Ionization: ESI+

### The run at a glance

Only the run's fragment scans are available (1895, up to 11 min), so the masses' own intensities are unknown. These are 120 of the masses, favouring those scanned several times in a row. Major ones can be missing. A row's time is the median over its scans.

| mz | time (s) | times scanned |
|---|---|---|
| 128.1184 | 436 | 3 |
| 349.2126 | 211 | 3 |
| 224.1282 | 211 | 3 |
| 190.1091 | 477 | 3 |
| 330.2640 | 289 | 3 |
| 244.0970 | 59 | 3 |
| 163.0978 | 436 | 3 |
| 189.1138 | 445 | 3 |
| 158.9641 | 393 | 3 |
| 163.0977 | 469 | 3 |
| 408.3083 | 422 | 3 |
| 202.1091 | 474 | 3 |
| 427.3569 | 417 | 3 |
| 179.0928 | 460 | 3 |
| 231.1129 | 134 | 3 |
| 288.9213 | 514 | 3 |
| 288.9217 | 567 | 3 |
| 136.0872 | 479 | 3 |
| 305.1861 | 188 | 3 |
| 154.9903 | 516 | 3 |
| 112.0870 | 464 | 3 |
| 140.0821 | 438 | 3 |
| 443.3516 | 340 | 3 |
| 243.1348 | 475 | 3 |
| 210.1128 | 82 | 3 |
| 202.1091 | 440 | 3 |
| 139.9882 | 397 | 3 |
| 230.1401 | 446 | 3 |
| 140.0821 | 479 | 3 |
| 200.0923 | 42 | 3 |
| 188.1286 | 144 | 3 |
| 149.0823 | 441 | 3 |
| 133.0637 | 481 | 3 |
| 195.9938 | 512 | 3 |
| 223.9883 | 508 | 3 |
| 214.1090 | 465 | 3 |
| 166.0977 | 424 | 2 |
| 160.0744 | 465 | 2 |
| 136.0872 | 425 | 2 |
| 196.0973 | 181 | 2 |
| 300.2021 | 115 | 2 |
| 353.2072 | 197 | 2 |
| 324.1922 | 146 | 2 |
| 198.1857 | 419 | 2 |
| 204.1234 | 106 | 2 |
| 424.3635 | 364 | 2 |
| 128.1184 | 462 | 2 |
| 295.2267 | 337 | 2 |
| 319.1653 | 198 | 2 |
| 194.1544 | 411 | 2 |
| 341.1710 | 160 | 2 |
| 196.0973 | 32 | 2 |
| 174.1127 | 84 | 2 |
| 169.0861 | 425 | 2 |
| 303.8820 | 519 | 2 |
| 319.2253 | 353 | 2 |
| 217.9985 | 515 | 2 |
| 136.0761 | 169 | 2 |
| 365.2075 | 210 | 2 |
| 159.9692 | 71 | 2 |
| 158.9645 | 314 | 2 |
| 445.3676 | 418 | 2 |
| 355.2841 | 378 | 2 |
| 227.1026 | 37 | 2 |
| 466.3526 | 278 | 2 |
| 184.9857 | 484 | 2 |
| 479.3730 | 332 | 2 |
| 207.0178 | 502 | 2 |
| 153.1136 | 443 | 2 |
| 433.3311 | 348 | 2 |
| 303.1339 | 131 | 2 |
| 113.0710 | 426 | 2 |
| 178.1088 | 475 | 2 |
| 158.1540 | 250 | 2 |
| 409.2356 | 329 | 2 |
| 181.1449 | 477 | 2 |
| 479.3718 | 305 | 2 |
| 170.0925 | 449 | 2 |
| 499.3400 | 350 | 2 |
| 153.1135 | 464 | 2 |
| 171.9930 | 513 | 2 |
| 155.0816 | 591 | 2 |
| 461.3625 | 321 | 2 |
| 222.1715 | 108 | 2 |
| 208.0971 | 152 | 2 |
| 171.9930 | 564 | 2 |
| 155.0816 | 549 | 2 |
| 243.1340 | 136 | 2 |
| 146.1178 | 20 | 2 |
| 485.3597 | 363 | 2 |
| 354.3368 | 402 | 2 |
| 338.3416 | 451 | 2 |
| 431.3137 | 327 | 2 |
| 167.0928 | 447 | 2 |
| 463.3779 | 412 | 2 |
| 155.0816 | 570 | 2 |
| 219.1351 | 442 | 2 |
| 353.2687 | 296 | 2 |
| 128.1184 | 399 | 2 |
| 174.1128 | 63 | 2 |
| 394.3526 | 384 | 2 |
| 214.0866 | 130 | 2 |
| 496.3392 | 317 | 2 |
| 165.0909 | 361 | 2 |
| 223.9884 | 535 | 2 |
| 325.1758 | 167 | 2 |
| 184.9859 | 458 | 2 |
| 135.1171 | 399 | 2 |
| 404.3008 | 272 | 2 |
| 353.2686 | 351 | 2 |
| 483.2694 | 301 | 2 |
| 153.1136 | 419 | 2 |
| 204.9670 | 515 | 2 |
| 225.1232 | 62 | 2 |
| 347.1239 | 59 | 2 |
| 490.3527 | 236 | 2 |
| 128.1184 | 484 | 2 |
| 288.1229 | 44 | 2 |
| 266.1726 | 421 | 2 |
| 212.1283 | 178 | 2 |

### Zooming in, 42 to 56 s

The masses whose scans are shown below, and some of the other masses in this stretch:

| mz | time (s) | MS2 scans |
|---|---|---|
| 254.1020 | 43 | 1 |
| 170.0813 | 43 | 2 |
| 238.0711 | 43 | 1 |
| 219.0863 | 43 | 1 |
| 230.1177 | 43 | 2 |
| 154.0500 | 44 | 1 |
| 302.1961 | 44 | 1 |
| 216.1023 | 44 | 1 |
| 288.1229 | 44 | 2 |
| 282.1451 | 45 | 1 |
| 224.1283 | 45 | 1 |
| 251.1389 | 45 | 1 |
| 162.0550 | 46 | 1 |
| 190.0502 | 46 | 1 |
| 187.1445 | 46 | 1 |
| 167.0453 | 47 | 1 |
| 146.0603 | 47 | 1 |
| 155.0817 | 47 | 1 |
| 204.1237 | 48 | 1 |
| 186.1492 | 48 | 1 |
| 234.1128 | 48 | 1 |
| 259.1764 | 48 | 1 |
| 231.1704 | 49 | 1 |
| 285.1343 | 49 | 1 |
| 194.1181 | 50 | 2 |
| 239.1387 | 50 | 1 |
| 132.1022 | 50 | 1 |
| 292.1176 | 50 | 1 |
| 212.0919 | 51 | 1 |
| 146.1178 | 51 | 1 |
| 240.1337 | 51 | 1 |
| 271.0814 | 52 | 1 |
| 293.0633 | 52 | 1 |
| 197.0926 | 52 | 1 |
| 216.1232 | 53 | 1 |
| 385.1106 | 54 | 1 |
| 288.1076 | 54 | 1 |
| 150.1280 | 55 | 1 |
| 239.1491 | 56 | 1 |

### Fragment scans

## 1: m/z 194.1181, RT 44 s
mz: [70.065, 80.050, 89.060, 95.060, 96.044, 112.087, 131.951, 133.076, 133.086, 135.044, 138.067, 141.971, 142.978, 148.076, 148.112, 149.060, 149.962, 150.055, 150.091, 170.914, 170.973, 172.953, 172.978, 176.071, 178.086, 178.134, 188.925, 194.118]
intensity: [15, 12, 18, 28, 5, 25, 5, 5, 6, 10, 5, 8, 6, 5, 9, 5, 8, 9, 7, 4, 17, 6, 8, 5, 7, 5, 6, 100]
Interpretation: Ion formula C11H16NO2+; adduct and structure open. This scan alone may not settle the call.

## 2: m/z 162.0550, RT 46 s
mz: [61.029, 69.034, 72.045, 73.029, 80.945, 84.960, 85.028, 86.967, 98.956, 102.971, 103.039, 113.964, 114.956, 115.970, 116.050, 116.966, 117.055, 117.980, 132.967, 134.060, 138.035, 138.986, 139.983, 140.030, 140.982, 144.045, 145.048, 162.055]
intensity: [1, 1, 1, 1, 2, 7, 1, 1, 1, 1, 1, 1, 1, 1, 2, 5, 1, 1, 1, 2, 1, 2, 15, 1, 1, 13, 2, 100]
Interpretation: Likely formula C9H7NO2 ([M+H]+, ion C9H8NO2+).

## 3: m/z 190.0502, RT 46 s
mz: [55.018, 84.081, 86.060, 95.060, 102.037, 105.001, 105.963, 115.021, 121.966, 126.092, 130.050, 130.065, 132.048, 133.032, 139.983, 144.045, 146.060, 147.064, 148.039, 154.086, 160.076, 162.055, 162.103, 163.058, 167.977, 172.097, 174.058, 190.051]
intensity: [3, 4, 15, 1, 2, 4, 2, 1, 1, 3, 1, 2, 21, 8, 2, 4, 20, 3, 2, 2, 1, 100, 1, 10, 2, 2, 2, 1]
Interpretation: [M+H]+ of C10H7NO3; best candidate, uncertain: Kynurenic acid, O=C(O)c1cc(=O)c2ccccc2[nH]1. Likely class: Quinolines and derivatives.
Structure candidates for C10H7NO3 [M+H]+, most likely first: Kynurenic acid, O=C(O)c1cc(=O)c2ccccc2[nH]1, p=0.56 | 8-hydroxy-2-quinolinecarboxylic acid, O=C(O)c1ccc2cccc(O)c2n1, p=0.05 | not listed, p=0.39
Peaks: m/z 146.060 C9H8NO+ (loss of CO2) | m/z 162.055 C9H8NO2+ (loss of CO) | m/z 190.051 C10H8NO3+ (precursor)

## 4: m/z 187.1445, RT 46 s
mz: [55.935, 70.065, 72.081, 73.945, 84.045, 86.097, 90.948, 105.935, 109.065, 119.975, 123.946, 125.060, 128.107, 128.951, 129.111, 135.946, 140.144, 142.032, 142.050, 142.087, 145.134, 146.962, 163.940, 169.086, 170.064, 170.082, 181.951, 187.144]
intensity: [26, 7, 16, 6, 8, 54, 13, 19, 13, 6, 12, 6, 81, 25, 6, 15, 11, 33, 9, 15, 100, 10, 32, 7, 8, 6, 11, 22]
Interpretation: Best structure, with high confidence: N-(5-acetamidopentyl)acetamide, CC(=O)NCCCCCNC(C)=O (C9H18N2O2, [M+H]+). Likely class: Carboxylic acids and derivatives.
Structure candidates for C9H18N2O2 [M+H]+, most likely first: N-(5-acetamidopentyl)acetamide, CC(=O)NCCCCCNC(C)=O, p=0.92 | not listed, p=0.08
Peaks: m/z 70.065 C4H8N+ | m/z 72.081 C4H10N+ | m/z 84.045 C4H6NO+ | m/z 86.097 C5H12N+ | m/z 109.065 C7H9O+ | m/z 128.107 C7H14NO+ (*CCCCCNC(C)=O) | m/z 142.087 C7H12NO2+ (loss of C2H7N) | m/z 145.134 C7H17N2O+ (loss of C2H2O) | m/z 187.144 C9H19N2O2+ (precursor)

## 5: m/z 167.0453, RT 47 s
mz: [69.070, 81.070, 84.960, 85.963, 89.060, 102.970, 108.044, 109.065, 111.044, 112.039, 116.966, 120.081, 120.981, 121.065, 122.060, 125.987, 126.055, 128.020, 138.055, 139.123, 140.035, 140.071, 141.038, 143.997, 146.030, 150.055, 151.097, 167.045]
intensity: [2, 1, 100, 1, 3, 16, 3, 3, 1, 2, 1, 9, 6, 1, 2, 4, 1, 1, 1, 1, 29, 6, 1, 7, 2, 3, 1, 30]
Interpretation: Likely formula C7H6N2O3 ([M+H]+, ion C7H7N2O3+). Some main peaks are unassigned, so the spectrum may be mixed.

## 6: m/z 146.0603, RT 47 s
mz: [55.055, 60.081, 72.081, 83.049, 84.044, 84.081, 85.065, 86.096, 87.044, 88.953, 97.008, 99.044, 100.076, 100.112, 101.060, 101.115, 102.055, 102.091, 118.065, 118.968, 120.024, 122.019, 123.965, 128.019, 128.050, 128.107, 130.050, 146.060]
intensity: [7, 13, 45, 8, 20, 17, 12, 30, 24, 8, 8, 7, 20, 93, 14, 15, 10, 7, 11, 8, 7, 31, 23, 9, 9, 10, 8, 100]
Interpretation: Ion formula C9H8NO+; adduct and structure open. This scan alone may not settle the call. Some main peaks are unassigned, so the spectrum may be mixed.

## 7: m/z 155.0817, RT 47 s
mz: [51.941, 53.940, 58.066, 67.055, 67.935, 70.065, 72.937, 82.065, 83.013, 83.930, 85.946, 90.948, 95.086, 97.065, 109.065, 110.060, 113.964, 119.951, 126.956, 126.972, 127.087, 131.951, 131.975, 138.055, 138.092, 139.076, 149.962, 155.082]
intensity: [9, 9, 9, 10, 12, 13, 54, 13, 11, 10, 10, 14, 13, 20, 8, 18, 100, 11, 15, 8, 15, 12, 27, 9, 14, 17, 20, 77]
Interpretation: Likely formula C7H10N2O2 ([M+H]+, ion C7H11N2O2+). Some main peaks are unassigned, so the spectrum may be mixed.

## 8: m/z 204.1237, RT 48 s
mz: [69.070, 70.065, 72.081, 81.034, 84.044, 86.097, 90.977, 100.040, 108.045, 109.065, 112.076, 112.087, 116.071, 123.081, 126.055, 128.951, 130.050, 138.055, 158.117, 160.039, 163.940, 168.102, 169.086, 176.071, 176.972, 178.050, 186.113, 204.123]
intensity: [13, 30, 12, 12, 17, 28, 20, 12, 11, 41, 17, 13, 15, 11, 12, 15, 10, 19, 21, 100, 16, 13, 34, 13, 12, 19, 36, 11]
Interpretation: Best ion formula, uncertain: C9H18NO4+.
Peaks: m/z 69.070 C5H9+ | m/z 70.065 C4H8N+ | m/z 72.081 C4H10N+ | m/z 81.034 C5H5O+ | m/z 84.044 C4H6NO+ | m/z 86.097 C5H12N+ | m/z 100.040 C4H6NO2+ | m/z 108.045 C6H6NO+ | m/z 109.065 C7H9O+ | m/z 112.076 C6H10NO+ (loss of C3H8O3) | m/z 116.071 C5H10NO2+ (loss of C4H8O2) | m/z 123.081 C8H11O+ | m/z 126.055 C6H8NO2+ | m/z 130.050 C5H8NO3+ (loss of C4H10O) | m/z 138.055 C7H8NO2+ | m/z 158.117 C8H16NO2+ (loss of CH2O2) | m/z 168.102 C9H14NO2+ (loss of 2 H2O) | m/z 169.086 C9H13O3+ (loss of H2O + NH3) | m/z 186.113 C9H16NO3+ (loss of H2O) | m/z 204.123 C9H18NO4+ (precursor)

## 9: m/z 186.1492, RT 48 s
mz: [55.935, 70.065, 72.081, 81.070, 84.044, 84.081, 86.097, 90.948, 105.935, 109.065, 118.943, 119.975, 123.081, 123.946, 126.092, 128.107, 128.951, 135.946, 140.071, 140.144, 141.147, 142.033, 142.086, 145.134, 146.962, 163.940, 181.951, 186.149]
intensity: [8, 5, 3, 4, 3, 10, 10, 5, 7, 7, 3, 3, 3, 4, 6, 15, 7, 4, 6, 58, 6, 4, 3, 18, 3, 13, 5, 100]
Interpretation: Likely formula C10H19NO2 ([M+H]+, ion C10H20NO2+).
Peaks: m/z 70.065 C4H8N+ | m/z 72.081 C4H10N+ | m/z 81.070 C6H9+ | m/z 84.044 C4H6NO+ | m/z 84.081 C5H10N+ | m/z 86.097 C5H12N+ | m/z 109.065 C7H9O+ | m/z 123.081 C8H11O+ | m/z 126.092 C7H12NO+ (loss of C3H8O) | m/z 128.107 C7H14NO+ (loss of C3H6O) | m/z 140.144 C9H18N+ (loss of CH2O2) | m/z 142.086 C7H12NO2+ (loss of C3H8) | m/z 186.149 C10H20NO2+ (precursor)

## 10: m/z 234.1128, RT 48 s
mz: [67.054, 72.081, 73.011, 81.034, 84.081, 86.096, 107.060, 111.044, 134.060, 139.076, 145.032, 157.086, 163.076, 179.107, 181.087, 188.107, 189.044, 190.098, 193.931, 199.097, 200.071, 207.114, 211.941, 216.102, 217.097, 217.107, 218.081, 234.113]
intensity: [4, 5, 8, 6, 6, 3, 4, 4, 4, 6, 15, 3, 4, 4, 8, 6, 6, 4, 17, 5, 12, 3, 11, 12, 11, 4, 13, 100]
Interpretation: Best ion formula, uncertain: C13H16NO3+.
Peaks: m/z 67.054 C5H7+ | m/z 72.081 C4H10N+ | m/z 81.034 C5H5O+ | m/z 84.081 C5H10N+ | m/z 86.096 C5H12N+ | m/z 111.044 C6H7O2+ | m/z 134.060 C8H8NO+ | m/z 139.076 C8H11O2+ (loss of C5H5NO) | m/z 157.086 C8H13O3+ (loss of C5H3N) | m/z 163.076 C10H11O2+ (loss of C3H5NO) | m/z 179.107 C11H15O2+ (loss of C2HNO) | m/z 181.087 C10H13O3+ (loss of C3H3N) | m/z 188.107 C12H14NO+ (loss of CH2O2) | m/z 200.071 C12H10NO2+ | m/z 216.102 C13H14NO2+ (loss of H2O) | m/z 218.081 C12H12NO3+ (loss of CH4) | m/z 234.113 C13H16NO3+ (precursor)

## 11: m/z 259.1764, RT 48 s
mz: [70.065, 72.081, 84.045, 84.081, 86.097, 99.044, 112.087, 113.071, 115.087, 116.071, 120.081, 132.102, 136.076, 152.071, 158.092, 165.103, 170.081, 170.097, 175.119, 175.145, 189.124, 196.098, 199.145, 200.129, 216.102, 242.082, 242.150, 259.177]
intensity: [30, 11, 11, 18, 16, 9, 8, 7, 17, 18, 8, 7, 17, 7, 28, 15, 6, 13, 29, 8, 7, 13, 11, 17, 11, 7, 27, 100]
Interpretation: Likely formula C11H22N4O3 ([M+H]+, ion C11H23N4O3+). Likely class: Carboxylic acids and derivatives.
Structure candidates for C11H22N4O3 [M+H]+, most likely first: Arg-C5:0, CCCCC(=O)NC(CCCNC(=N)N)C(=O)O (in silico), p=0.14 | CC(C)CC(=O)NC(CCCNC(=N)N)C(=O)O (in silico), p=0.04 | not listed, p=0.82
Peaks: m/z 70.065 C4H8N+ | m/z 72.081 C4H10N+ | m/z 84.045 C4H6NO+ | m/z 84.081 C5H10N+ | m/z 86.097 C5H12N+ | m/z 99.044 C5H7O2+ | m/z 112.087 C5H10N3+ | m/z 113.071 C5H9N2O+ | m/z 115.087 C5H11N2O+ | m/z 116.071 C5H10NO2+ | m/z 120.081 C8H10N+ | m/z 132.102 C6H14NO2+ | m/z 136.076 C8H10NO+ | m/z 152.071 C8H10NO2+ | m/z 158.092 C6H12N3O2+ | m/z 165.103 C9H13N2O+ | m/z 170.081 C8H12NO3+ (loss of C3H11N3) | m/z 175.119 C6H15N4O2+ (loss of C5H8O) | m/z 175.145 C8H19N2O2+ (loss of C3H4N2O) | m/z 189.124 C8H17N2O3+ (loss of C3H6N2) | m/z 199.145 C10H19N2O2+ (loss of CH4N2O) | m/z 200.129 C10H18NO3+ (loss of CH5N3) | m/z 242.150 C11H20N3O3+ (loss of NH3) | m/z 259.177 C11H23N4O3+ (precursor)

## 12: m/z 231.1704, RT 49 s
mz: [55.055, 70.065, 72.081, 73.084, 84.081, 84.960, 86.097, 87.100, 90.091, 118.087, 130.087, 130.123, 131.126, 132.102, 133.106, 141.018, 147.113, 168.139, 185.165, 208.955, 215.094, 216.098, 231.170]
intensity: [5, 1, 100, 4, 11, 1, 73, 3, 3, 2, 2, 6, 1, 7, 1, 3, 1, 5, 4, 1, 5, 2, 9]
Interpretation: [M+H]+ of ValylIsoleucine (C11H22N2O3); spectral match. CCC(C)C(NC(=O)C(N)C(C)C)C(=O)O Isomers are not excluded. Belongs to Carboxylic acids and derivatives.
Peaks: m/z 55.055 C4H7+ | m/z 70.065 C4H8N+ | m/z 72.081 C4H10N+ | m/z 84.081 C5H10N+ | m/z 86.097 C5H12N+ | m/z 132.102 C6H14NO2+ (loss of C5H9NO) | m/z 185.165 C10H21N2O+ (loss of CH2O2) | m/z 231.170 C11H23N2O3+ (precursor)

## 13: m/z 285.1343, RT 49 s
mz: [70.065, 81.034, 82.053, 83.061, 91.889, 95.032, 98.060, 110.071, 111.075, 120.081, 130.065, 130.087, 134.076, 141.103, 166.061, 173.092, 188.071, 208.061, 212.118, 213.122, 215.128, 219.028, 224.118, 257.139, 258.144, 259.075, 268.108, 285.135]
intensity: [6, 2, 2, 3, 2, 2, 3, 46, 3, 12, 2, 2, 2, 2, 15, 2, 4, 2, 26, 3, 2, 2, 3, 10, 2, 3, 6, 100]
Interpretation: Ion formula C15H17N4O2+; adduct and structure open. Likely class: Carboxylic acids and derivatives.
Structure candidates, most likely first: CYCLO(-HIS-PHE), O=C1NC(Cc2cnc[nH]2)C(=O)NC1Cc1ccccc1 as [M+H]+, p=0.49 | Phe-his, NC(Cc1ccccc1)C(=O)NC(Cc1cnc[nH]1)C(=O)O as [M+H-H2O]+, p=0.14 | not listed, p=0.37
Peaks: m/z 70.065 C4H8N+ | m/z 83.061 C4H7N2+ | m/z 98.060 C5H8NO+ | m/z 110.071 C5H8N3+ | m/z 120.081 C8H10N+ | m/z 130.065 C9H8N+ | m/z 141.103 C7H13N2O+ | m/z 166.061 C7H8N3O2+ | m/z 188.071 C11H10NO2+ (loss of C4H7N3) | m/z 212.118 C13H14N3+ (loss of C2H3NO2) | m/z 224.118 C14H14N3+ (loss of CH3NO2) | m/z 257.139 C14H17N4O+ (loss of CO) | m/z 268.108 C15H14N3O2+ (loss of NH3) | m/z 285.135 C15H17N4O2+ (precursor)

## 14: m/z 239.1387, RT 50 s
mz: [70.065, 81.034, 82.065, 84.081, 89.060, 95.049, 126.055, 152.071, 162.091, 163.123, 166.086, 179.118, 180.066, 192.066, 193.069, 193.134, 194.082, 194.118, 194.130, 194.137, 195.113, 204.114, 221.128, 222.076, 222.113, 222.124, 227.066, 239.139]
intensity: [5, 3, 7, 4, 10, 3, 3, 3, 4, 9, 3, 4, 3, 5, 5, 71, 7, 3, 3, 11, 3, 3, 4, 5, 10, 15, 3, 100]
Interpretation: Likely formula C12H15NO3 ([M+NH4]+, ion C12H19N2O3+).
Peaks: m/z 70.065 C4H8N+ | m/z 82.065 C5H8N+ | m/z 84.081 C5H10N+ | m/z 95.049 C6H7O+ | m/z 152.071 C8H10NO2+ (loss of C4H9NO) | m/z 162.091 C10H12NO+ (loss of C2H7NO2) | m/z 163.123 C10H15N2+ (loss of C2H4O3) | m/z 179.118 C10H15N2O+ (loss of C2H4O2) | m/z 180.066 C9H10NO3+ (loss of C3H9N) | m/z 193.134 C11H17N2O+ (loss of CH2O2) | m/z 194.082 C10H12NO3+ (loss of C2H7N) | m/z 194.118 C11H16NO2+ (loss of CH3NO) | m/z 195.113 C10H15N2O2+ (loss of C2H4O) | m/z 221.128 C12H17N2O2+ (loss of H2O) | m/z 222.113 C12H16NO3+ (loss of NH3) | m/z 239.139 C12H19N2O3+ (precursor)

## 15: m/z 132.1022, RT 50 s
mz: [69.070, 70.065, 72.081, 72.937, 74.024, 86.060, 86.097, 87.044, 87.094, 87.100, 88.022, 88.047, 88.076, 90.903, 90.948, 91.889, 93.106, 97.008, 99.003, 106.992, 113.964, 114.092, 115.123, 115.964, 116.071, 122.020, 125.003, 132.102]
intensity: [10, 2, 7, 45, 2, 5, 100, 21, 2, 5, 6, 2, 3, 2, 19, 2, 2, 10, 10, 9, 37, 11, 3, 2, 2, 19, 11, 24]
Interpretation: Likely formula C6H13NO2 ([M+H]+, ion C6H14NO2+). Likely class: Carboxylic acids and derivatives.
Structure candidates for C6H13NO2 [M+H]+, most likely first: Leucine, CC(C)CC(N)C(=O)O, p=0.29 | Isoleucine, CCC(C)C(N)C(=O)O, p=0.12 | Norleucine, CCCCC(N)C(=O)O, p=0.05 | not listed, p=0.54
Peaks: m/z 69.070 C5H9+ (loss of CH5NO2) | m/z 72.081 C4H10N+ (loss of C2H4O2) | m/z 86.060 C4H8NO+ (loss of C2H6O) | m/z 86.097 C5H12N+ (loss of CH2O2) | m/z 87.044 C4H7O2+ (loss of C2H7N) | m/z 114.092 C6H12NO+ (loss of H2O) | m/z 132.102 C6H14NO2+ (precursor)

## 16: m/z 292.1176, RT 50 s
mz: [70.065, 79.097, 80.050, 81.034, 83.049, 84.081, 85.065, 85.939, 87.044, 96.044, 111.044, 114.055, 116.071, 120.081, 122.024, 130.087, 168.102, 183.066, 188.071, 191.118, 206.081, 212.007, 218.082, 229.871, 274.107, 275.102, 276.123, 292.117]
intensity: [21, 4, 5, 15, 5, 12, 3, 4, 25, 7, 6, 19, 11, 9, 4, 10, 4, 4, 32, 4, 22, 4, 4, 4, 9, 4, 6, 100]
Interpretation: Best ion formula, uncertain: C15H18NO5+.
Peaks: m/z 70.065 C4H8N+ | m/z 80.050 C5H6N+ | m/z 81.034 C5H5O+ | m/z 83.049 C5H7O+ | m/z 84.081 C5H10N+ | m/z 85.065 C5H9O+ | m/z 87.044 C4H7O2+ | m/z 96.044 C5H6NO+ | m/z 111.044 C6H7O2+ | m/z 114.055 C5H8NO2+ | m/z 116.071 C5H10NO2+ | m/z 120.081 C8H10N+ | m/z 122.024 C6H4NO2+ | m/z 130.087 C6H12NO2+ | m/z 168.102 C9H14NO2+ | m/z 183.066 C9H11O4+ | m/z 188.071 C11H10NO2+ | m/z 206.081 C11H12NO3+ (loss of C4H6O2) | m/z 218.082 C12H12NO3+ (loss of C3H6O2) | m/z 274.107 C15H16NO4+ (loss of H2O) | m/z 292.117 C15H18NO5+ (precursor)

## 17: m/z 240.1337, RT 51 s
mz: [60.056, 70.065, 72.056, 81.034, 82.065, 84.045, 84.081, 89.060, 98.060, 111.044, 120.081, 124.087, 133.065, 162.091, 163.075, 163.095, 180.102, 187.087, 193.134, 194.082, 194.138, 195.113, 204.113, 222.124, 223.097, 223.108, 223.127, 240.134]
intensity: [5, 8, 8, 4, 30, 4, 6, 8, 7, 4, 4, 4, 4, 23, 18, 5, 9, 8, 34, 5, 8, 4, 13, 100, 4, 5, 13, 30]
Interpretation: Likely formula C11H17N3O3 ([M+H]+, ion C11H18N3O3+).
Structure candidates for C11H17N3O3 [M+H]+, most likely first: CC12CC3CNC(=N)NC3(C)C(O)(CC1=O)O2, p=0.25 | CC12CC3C4NC(=N)NC3(C)C(O)(CC1O4)O2, p=0.11 | not listed, p=0.64
Peaks: m/z 70.065 C4H8N+ | m/z 81.034 C5H5O+ | m/z 82.065 C5H8N+ | m/z 84.081 C5H10N+ | m/z 98.060 C5H8NO+ | m/z 120.081 C8H10N+ | m/z 133.065 C9H9O+ | m/z 162.091 C10H12NO+ (loss of CH6N2O2) | m/z 163.075 C10H11O2+ (loss of CH7N3O) | m/z 180.102 C10H14NO2+ (loss of CH4N2O) | m/z 187.087 C11H11N2O+ (loss of 2 H2O + NH3) | m/z 194.082 C10H12NO3+ (loss of CH6N2) | m/z 204.113 C11H14N3O+ (loss of 2 H2O) | m/z 222.124 C11H16N3O2+ (loss of H2O) | m/z 223.108 C11H15N2O3+ (loss of NH3) | m/z 240.134 C11H18N3O3+ (precursor)

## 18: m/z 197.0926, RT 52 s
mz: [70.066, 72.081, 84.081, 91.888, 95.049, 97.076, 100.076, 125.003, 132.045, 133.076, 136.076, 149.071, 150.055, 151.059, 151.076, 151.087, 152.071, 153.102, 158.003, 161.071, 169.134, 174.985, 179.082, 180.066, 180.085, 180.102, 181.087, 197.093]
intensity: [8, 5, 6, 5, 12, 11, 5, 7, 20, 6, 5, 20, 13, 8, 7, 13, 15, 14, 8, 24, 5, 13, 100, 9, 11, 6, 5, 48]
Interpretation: Ion formula C9H13N2O3+; adduct and structure open.
Peaks: m/z 70.066 C4H8N+ | m/z 72.081 C4H10N+ | m/z 84.081 C5H10N+ | m/z 95.049 C6H7O+ | m/z 97.076 C5H9N2+ | m/z 100.076 C5H10NO+ (loss of C4H3NO2) | m/z 132.045 C8H6NO+ | m/z 133.076 C8H9N2+ (loss of CH2O2 + H2O) | m/z 136.076 C8H10NO+ (loss of CH3NO2) | m/z 149.071 C8H9N2O+ (loss of CH4O2) | m/z 150.055 C8H8NO2+ (loss of CH5NO) | m/z 151.087 C8H11N2O+ (loss of CH2O2) | m/z 152.071 C8H10NO2+ (loss of CH3NO) | m/z 153.102 C8H13N2O+ (loss of CO2) | m/z 161.071 C9H9N2O+ (loss of 2 H2O) | m/z 179.082 C9H11N2O2+ (loss of H2O) | m/z 180.066 C9H10NO3+ (loss of NH3) | m/z 197.093 C9H13N2O3+ (precursor)

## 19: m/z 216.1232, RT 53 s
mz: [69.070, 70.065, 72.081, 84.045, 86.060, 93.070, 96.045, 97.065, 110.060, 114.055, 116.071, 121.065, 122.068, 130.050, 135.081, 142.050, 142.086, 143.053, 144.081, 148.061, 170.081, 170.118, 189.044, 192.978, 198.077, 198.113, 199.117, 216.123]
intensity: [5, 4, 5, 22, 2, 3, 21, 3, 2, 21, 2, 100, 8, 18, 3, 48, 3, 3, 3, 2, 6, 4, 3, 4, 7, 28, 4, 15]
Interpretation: Likely formula C10H17NO4 ([M+H]+, ion C10H18NO4+).
Structure candidates for C10H17NO4 [M+H]+, most likely first: CC(C)(O)CCN1C(=O)CCC1C(=O)O, p=0.42 | not listed, p=0.58
Peaks: m/z 69.070 C5H9+ | m/z 72.081 C4H10N+ | m/z 84.045 C4H6NO+ | m/z 96.045 C5H6NO+ | m/z 114.055 C5H8NO2+ | m/z 121.065 C8H9O+ | m/z 130.050 C5H8NO3+ (loss of C5H10O) | m/z 142.050 C6H8NO3+ (loss of C4H10O) | m/z 170.081 C8H12NO3+ (loss of C2H6O) | m/z 170.118 C9H16NO2+ (loss of CH2O2) | m/z 198.113 C10H16NO3+ (loss of H2O) | m/z 216.123 C10H18NO4+ (precursor)

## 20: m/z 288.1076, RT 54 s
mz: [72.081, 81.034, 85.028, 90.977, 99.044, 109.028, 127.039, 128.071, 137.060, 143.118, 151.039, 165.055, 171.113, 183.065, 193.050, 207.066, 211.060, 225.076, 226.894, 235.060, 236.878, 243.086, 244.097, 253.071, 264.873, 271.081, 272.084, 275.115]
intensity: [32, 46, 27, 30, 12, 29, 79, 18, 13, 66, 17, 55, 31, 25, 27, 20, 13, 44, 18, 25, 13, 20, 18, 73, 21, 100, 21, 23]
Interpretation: Ion formula C12H18NO7+; adduct and structure open.
Peaks: m/z 81.034 C5H5O+ | m/z 85.028 C4H5O2+ | m/z 99.044 C5H7O2+ | m/z 109.028 C6H5O2+ | m/z 127.039 C6H7O3+ | m/z 137.060 C8H9O2+ | m/z 151.039 C8H7O3+ | m/z 165.055 C9H9O3+ | m/z 183.065 C9H11O4+ | m/z 193.050 C10H9O4+ | m/z 207.066 C11H11O4+ | m/z 211.060 C10H11O5+ (loss of C2H7NO2) | m/z 225.076 C11H13O5+ (loss of CH5NO2) | m/z 235.060 C12H11O5+ (loss of 2 H2O + NH3) | m/z 243.086 C11H15O6+ (loss of CH3NO) | m/z 253.071 C12H13O6+ (loss of H2O + NH3) | m/z 271.081 C12H15O7+ (loss of NH3)

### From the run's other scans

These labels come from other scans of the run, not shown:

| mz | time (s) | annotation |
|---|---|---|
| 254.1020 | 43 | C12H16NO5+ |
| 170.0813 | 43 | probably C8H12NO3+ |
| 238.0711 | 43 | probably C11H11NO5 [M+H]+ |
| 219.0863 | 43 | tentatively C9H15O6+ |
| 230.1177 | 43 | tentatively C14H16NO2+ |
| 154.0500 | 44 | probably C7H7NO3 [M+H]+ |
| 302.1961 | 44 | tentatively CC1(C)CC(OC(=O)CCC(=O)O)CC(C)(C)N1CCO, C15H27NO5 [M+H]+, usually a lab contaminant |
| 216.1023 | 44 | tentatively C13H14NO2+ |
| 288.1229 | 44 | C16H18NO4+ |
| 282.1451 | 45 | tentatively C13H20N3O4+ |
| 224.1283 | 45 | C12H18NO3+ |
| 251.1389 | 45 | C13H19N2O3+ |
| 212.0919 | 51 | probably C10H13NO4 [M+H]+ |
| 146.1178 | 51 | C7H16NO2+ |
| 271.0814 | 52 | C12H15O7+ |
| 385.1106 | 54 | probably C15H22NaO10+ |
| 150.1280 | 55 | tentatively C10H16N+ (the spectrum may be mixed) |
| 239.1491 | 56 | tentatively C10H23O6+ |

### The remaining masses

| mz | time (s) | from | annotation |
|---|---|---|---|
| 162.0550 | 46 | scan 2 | probably C9H7NO2 [M+H]+ |
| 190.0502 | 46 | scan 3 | tentatively Kynurenic acid, C10H7NO3 [M+H]+ |
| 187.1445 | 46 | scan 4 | N-(5-acetamidopentyl)acetamide, C9H18N2O2 [M+H]+ |
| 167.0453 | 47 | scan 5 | probably C7H6N2O3 [M+H]+ (the spectrum may be mixed) |
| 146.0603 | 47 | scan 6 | probably C9H8NO+ (the spectrum may be mixed) |
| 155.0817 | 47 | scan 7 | probably C7H10N2O2 [M+H]+ (the spectrum may be mixed) |
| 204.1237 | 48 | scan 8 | tentatively C9H18NO4+ |
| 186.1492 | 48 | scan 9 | probably C10H19NO2 [M+H]+ |
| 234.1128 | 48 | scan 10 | tentatively C13H16NO3+ |
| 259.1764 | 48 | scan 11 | probably C11H22N4O3 [M+H]+ |
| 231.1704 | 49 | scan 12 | putatively ValylIsoleucine or an isomer, C11H22N2O3 [M+H]+ |
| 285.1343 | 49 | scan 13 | C15H17N4O2+ |
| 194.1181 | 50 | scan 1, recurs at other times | probably C11H16NO2+ (perhaps background, or a peak's tail) |
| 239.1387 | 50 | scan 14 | probably C12H15NO3 [M+NH4]+ |
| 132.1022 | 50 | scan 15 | probably C6H13NO2 [M+H]+ |
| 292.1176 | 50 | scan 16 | tentatively C15H18NO5+ |
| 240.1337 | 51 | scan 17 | probably C11H17N3O3 [M+H]+ |
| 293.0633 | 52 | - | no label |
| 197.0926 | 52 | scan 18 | C9H13N2O3+ |
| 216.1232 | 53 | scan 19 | probably C10H17NO4 [M+H]+ |
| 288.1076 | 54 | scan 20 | C12H18NO7+ |